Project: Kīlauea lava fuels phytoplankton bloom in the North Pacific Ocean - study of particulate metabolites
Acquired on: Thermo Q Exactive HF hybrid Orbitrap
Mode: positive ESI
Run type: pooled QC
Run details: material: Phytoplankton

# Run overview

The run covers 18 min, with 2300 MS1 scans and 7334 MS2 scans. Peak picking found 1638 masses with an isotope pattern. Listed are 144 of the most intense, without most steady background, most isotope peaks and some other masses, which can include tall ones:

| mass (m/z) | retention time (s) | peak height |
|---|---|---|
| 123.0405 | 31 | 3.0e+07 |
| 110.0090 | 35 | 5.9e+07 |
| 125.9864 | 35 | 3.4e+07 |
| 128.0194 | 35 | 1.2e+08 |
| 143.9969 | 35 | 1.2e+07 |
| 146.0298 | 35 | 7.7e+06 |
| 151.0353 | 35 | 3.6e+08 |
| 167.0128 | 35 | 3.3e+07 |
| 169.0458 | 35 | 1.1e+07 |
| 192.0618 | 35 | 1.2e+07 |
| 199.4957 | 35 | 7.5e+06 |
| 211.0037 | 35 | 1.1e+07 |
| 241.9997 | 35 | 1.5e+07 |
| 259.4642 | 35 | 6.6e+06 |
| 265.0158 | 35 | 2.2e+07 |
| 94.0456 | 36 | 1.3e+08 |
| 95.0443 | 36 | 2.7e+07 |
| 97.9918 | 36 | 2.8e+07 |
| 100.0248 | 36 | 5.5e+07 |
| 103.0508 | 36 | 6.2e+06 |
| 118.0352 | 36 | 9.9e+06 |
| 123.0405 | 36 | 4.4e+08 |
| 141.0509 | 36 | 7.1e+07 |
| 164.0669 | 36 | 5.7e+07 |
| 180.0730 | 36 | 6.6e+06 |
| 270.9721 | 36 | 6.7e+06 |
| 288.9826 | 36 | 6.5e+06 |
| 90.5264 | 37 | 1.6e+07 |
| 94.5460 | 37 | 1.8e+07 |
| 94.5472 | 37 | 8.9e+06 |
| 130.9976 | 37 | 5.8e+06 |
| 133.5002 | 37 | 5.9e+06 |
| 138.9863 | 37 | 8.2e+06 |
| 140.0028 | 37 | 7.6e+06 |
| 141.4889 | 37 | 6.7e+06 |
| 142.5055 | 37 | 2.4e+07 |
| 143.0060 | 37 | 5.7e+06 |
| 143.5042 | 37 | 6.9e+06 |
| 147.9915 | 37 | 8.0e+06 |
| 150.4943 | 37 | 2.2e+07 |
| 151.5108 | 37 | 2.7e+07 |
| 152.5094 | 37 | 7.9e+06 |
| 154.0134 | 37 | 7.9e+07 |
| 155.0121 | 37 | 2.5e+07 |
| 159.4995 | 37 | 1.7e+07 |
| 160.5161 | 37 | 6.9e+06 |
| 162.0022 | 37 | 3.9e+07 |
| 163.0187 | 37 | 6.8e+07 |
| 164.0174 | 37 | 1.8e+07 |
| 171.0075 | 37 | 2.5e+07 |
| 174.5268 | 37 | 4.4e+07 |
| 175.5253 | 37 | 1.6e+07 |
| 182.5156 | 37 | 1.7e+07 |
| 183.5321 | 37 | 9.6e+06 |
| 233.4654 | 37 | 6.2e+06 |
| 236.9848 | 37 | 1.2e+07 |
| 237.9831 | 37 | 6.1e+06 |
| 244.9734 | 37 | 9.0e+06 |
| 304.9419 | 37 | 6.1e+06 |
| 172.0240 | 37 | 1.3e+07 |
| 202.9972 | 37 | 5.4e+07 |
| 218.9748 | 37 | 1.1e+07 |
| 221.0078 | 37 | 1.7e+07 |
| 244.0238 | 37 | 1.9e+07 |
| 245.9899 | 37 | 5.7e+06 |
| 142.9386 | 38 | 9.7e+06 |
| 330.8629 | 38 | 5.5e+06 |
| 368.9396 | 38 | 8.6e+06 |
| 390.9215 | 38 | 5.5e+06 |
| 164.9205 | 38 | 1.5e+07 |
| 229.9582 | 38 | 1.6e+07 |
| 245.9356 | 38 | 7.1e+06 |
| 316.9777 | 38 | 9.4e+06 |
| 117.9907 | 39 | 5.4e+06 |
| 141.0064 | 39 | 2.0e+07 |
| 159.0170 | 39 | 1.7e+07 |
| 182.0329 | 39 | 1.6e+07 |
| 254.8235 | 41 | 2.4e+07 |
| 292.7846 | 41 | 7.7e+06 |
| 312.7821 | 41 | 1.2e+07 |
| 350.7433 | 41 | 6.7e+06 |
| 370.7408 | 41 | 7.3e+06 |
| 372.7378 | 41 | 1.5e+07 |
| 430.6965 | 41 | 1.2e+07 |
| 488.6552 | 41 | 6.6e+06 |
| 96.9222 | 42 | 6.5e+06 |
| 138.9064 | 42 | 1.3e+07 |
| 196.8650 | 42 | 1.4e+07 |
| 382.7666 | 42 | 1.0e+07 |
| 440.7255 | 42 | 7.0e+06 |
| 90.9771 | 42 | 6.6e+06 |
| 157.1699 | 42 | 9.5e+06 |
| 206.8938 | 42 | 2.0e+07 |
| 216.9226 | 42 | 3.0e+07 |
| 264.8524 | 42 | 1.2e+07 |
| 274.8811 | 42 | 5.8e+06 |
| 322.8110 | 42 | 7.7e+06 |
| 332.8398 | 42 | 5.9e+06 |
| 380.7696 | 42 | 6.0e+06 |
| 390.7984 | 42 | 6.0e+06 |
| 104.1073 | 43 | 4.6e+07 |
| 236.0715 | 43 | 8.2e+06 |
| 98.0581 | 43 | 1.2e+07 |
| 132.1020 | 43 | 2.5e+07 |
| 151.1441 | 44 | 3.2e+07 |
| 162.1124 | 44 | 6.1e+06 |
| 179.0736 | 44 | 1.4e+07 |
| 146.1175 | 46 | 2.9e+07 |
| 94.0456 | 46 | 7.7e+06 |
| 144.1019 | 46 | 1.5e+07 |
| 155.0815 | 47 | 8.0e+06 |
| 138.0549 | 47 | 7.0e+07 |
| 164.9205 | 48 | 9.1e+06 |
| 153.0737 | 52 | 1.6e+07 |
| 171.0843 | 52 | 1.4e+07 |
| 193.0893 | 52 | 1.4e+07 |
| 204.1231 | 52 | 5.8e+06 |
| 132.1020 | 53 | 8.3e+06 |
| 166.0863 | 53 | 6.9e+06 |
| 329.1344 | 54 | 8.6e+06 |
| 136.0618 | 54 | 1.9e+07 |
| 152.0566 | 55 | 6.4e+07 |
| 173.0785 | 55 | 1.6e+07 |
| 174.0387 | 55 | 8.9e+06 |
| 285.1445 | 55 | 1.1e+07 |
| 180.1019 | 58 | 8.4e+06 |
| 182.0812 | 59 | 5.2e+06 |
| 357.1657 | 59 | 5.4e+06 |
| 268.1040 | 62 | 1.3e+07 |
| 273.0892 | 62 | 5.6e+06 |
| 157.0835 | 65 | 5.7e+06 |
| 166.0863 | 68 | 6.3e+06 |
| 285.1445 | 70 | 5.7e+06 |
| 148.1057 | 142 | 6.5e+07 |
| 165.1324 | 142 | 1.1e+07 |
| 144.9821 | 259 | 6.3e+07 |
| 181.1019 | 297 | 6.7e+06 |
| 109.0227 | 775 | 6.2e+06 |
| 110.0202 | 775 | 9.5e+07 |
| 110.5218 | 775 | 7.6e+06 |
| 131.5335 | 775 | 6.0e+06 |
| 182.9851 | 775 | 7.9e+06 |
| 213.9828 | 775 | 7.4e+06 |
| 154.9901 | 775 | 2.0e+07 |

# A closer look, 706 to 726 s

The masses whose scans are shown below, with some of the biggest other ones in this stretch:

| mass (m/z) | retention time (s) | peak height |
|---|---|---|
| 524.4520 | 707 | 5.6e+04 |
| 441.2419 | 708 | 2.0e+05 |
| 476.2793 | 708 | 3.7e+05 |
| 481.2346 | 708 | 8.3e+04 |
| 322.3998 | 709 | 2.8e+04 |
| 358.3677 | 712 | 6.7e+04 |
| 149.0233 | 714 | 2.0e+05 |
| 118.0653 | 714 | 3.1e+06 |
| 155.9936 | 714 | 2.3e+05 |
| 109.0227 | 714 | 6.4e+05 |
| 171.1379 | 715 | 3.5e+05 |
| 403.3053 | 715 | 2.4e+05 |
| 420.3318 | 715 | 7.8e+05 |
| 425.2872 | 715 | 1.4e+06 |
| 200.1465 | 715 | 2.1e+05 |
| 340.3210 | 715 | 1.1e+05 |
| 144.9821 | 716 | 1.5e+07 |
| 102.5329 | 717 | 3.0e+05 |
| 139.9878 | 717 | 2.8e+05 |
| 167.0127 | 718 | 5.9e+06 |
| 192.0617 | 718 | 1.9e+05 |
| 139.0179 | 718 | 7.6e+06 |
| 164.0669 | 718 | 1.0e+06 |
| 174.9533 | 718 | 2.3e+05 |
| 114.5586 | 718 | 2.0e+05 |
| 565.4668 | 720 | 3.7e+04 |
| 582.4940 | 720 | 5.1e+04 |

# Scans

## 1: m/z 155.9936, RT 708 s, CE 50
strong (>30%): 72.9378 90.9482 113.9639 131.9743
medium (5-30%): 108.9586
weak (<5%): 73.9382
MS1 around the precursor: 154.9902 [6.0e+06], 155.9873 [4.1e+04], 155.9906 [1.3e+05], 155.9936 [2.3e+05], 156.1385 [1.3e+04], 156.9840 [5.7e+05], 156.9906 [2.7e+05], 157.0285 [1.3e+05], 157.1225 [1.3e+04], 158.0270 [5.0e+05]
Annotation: Reads as inorganic or metal-containing ion. (p = 0.80)

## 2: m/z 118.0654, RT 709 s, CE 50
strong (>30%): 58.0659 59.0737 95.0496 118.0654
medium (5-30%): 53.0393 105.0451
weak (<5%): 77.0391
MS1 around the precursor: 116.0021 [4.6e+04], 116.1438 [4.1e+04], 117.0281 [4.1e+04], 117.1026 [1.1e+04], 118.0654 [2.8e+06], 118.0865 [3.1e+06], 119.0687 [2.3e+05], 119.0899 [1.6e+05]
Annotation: Composition C8H8N+; not identified further. The spectrum may be mixed.

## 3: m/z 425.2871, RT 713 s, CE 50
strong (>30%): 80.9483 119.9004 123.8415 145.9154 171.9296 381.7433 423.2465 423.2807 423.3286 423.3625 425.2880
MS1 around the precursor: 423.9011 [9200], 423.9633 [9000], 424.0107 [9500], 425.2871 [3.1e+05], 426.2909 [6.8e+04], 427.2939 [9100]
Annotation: Composition C22H42NaO6+; not identified further. This ion alone may not settle the call. Some main peaks are unassigned, so the spectrum may be mixed.

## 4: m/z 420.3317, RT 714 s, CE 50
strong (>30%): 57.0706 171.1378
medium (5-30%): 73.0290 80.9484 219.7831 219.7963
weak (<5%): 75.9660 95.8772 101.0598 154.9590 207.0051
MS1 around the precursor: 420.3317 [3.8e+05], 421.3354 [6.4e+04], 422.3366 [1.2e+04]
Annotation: Comes out with scan 3, and together they fit one molecule, C22H42O6, as [M+Na]+ there and [M+NH4]+ here. Likely Triethylene glycol bis(2-ethylhexanoate), CCCCC(CC)C(=O)OCCOCCOCCOC(=O)C(CC)CCCC (C22H42O6, [M+NH4]+). (p = 0.84).
Candidates for C22H42O6 [M+NH4]+, with the chance of each:
Triethylene glycol bis(2-ethylhexanoate), CCCCC(CC)C(=O)OCCOCCOCCOC(=O)C(CC)CCCC, p=84%
something else, p=16%

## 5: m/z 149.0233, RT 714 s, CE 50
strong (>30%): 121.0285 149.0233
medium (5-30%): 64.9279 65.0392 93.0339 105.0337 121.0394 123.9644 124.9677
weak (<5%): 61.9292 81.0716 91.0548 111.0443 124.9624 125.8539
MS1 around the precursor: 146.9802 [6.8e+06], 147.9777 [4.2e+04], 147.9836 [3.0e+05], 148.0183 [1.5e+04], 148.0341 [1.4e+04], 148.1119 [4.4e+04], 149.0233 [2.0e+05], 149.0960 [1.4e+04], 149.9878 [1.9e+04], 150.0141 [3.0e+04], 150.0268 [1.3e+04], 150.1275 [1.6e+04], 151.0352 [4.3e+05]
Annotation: Mass differences fit CO to 121.0285, CO2 to 105.0337. Composition C8H5O3+; not identified further. Possibly formed in the source.

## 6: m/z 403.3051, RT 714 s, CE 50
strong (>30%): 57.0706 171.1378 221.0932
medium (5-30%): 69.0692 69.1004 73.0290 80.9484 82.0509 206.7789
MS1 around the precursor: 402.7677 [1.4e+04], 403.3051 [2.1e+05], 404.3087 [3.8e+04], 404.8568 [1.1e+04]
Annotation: Elutes with scan 4, and the two masses fit one molecule, C22H42O6, as [M+NH4]+ there and [M+H]+ here. That would make the ion C22H43O6+.
Candidates for C22H42O6 [M+H]+, with the chance of each:
Triethylene glycol bis(2-ethylhexanoate), CCCCC(CC)C(=O)OCCOCCOCCOC(=O)C(CC)CCCC, p=44%
CCCCC(CC)C(=O)OC(C)OCCOC(C)OC(=O)C(CC)CCCC, p=3%
Span 40, CCCCCCCCCCCCCCCC(=O)OCC(O)C1OCC(O)C1O, p=3%
CCCC(CCC)C(=O)OCCOCCOCCOC(=O)C(CCC)CCC (in silico), p=3%
something else, p=47%

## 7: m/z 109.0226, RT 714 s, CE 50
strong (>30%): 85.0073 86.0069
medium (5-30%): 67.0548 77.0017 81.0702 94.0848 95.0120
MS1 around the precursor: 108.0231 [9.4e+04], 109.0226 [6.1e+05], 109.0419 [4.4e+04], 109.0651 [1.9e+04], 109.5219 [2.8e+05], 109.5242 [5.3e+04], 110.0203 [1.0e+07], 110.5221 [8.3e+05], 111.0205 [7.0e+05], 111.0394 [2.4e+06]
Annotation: No confident formula. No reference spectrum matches.

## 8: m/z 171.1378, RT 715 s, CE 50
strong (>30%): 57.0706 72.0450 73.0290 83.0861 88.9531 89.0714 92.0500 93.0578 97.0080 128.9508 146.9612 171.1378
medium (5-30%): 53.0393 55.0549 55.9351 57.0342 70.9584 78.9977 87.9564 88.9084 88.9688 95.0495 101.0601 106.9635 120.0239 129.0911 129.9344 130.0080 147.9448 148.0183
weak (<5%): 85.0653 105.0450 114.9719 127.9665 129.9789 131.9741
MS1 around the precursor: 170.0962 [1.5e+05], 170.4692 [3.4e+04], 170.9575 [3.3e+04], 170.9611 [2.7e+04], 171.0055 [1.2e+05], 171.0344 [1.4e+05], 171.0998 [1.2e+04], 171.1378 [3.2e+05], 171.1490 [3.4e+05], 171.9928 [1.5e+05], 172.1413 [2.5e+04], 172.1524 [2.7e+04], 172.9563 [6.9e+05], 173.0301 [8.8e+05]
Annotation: Appears at about the same time as scan 4, whose fragments include this mass, so it may be a piece broken off in the ion source. From this scan alone: Ion formula probably C10H19O2+. Some main peaks are unassigned, so the spectrum may be mixed. The spectrum may be mixed.

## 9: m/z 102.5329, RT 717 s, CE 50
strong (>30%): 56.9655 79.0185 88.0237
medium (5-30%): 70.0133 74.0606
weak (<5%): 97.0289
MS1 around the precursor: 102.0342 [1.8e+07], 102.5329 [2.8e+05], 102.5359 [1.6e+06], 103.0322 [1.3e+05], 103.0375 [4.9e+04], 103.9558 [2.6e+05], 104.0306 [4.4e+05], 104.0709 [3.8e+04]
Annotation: No confident formula. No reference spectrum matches. The spectrum may be mixed.

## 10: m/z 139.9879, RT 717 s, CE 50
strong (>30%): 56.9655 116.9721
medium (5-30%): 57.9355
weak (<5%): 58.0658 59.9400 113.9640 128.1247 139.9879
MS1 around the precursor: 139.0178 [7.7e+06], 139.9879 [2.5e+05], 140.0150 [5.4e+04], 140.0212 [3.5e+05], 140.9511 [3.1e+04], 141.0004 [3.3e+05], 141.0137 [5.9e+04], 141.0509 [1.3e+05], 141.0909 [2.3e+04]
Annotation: Reads as inorganic or metal-containing ion. (p = 0.80) The spectrum may be mixed.

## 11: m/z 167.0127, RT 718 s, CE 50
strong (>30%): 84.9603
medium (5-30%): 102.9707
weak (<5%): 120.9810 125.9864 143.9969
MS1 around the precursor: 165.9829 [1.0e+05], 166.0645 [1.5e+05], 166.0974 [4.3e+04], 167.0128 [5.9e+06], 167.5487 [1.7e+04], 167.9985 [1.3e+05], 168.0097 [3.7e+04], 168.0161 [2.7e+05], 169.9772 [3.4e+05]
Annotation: Reads as inorganic or metal-containing ion. (p = 0.80)

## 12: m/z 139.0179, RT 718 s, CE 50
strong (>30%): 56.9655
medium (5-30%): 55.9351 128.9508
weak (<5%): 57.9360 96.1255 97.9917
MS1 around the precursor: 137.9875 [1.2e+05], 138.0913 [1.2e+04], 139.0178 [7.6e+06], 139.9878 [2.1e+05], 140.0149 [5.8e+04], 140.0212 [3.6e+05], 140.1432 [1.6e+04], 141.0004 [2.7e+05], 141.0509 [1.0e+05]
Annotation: Reads as inorganic or metal-containing ion. (p = 0.80)

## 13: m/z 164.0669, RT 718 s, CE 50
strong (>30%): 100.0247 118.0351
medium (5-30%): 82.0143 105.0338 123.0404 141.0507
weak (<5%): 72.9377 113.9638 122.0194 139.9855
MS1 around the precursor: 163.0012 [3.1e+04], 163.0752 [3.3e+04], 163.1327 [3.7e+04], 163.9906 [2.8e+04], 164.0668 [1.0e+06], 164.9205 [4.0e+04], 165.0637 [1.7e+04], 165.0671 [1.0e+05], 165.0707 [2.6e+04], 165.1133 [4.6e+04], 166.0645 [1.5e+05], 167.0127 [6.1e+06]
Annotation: Likely magnesium adduct ion: MgC6H10N3O+. (p = 0.56)

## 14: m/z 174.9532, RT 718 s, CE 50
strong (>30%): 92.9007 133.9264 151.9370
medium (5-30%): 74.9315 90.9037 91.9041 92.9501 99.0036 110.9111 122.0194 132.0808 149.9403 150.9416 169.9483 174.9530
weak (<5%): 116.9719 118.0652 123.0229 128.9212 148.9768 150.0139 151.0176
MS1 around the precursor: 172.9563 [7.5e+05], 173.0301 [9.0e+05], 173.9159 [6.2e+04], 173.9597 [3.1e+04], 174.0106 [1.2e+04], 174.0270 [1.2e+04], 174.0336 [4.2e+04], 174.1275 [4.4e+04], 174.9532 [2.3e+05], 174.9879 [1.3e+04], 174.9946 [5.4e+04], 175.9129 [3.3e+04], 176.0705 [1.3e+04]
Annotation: Reads as inorganic or metal-containing ion. (p = 0.80)

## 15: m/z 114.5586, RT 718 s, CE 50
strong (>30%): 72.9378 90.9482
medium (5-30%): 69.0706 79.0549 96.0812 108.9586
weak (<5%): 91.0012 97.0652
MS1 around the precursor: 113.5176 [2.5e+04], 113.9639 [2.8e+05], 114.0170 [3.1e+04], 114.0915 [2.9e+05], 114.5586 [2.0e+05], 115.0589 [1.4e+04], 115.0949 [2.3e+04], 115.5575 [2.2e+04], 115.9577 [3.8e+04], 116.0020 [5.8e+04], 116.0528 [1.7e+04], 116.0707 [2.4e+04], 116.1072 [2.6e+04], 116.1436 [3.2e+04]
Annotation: No confident formula. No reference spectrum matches. The spectrum may be mixed.

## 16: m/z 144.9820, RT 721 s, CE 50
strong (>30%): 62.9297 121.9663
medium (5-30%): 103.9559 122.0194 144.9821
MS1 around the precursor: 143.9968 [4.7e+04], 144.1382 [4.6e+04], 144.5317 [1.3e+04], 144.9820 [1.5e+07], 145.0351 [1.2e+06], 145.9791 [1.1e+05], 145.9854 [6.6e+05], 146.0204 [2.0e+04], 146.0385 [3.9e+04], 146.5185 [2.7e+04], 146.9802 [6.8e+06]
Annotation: Reads as inorganic or metal-containing ion. (p = 0.80)

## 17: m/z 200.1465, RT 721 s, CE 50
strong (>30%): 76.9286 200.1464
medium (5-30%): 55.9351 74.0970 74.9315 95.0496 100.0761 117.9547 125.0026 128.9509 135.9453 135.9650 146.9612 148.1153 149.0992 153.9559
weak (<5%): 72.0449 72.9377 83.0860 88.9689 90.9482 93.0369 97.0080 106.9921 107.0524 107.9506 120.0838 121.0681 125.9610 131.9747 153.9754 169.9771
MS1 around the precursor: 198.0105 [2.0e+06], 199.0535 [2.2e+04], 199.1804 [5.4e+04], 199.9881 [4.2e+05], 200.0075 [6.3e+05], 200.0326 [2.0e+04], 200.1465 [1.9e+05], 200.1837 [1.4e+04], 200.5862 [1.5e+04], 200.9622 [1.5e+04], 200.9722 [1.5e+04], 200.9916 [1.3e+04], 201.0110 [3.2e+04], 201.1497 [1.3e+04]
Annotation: No confident formula. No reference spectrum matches. The spectrum may be mixed.

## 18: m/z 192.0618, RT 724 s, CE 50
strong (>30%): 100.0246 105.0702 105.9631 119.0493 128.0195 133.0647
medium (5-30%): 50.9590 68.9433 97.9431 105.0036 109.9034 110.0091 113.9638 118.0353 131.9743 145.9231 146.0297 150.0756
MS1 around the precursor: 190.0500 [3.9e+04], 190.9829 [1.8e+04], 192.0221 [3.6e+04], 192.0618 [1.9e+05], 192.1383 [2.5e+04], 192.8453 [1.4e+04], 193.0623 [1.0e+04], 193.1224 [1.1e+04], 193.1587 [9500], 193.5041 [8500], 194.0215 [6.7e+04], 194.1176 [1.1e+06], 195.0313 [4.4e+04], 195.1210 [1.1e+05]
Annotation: No confident formula. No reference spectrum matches.

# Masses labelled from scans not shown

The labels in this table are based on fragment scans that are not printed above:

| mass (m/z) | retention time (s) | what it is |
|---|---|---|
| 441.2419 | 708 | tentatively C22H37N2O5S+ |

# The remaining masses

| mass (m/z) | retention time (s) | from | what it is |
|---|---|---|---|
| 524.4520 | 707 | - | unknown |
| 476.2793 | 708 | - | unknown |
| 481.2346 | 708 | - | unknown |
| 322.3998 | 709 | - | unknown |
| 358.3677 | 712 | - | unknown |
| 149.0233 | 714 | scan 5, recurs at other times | probably C8H5O3+ (perhaps background, or a peak's tail) |
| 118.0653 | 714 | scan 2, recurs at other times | probably C8H8N+ (the spectrum may be mixed) (perhaps background, or a peak's tail) |
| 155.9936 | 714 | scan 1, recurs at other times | probably an inorganic or metal-containing ion (perhaps background, or a peak's tail) |
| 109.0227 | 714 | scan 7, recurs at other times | unknown (perhaps background, or a peak's tail) |
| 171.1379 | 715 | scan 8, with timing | C10H19O2+, probably an in-source fragment of the molecule that gives 420.3318 (likely Triethylene glycol bis(2-ethylhexanoate)), usually a lab contaminant |
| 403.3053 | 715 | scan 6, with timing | probably [M+H]+ of the molecule that gives 420.3318 (likely Triethylene glycol bis(2-ethylhexanoate)), usually a lab contaminant |
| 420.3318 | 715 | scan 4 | likely Triethylene glycol bis(2-ethylhexanoate), C22H42O6 [M+NH4]+, usually a lab contaminant |
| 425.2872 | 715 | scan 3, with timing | probably [M+Na]+ of the molecule that gives 420.3318 (likely Triethylene glycol bis(2-ethylhexanoate)), usually a lab contaminant |
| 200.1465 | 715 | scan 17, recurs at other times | unknown (perhaps background, or a peak's tail) |
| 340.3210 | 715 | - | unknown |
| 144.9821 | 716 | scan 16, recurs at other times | probably an inorganic or metal-containing ion (perhaps background, or a peak's tail) |
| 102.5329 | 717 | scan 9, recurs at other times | unknown (perhaps background, or a peak's tail) |
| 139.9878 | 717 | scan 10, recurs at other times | probably an inorganic or metal-containing ion (perhaps background, or a peak's tail) |
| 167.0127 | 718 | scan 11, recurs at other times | probably an inorganic or metal-containing ion (perhaps background, or a peak's tail) |
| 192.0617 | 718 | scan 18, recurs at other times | unknown (perhaps background, or a peak's tail) |
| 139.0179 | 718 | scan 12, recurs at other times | probably an inorganic or metal-containing ion (perhaps background, or a peak's tail) |
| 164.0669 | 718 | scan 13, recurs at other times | probably a magnesium adduct ion (perhaps background, or a peak's tail) |
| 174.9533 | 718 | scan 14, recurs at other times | probably an inorganic or metal-containing ion (perhaps background, or a peak's tail) |
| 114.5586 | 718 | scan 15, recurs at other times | unknown (perhaps background, or a peak's tail) |
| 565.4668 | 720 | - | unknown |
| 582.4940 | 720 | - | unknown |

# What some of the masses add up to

- At 715 s, 4 masses probably come from one molecule, likely Triethylene glycol bis(2-ethylhexanoate) (C22H42O6), usually a lab contaminant: 420.3318 [M+NH4]+, 403.3053 [M+H]+, 425.2872 [M+Na]+ and 171.1379 fragment.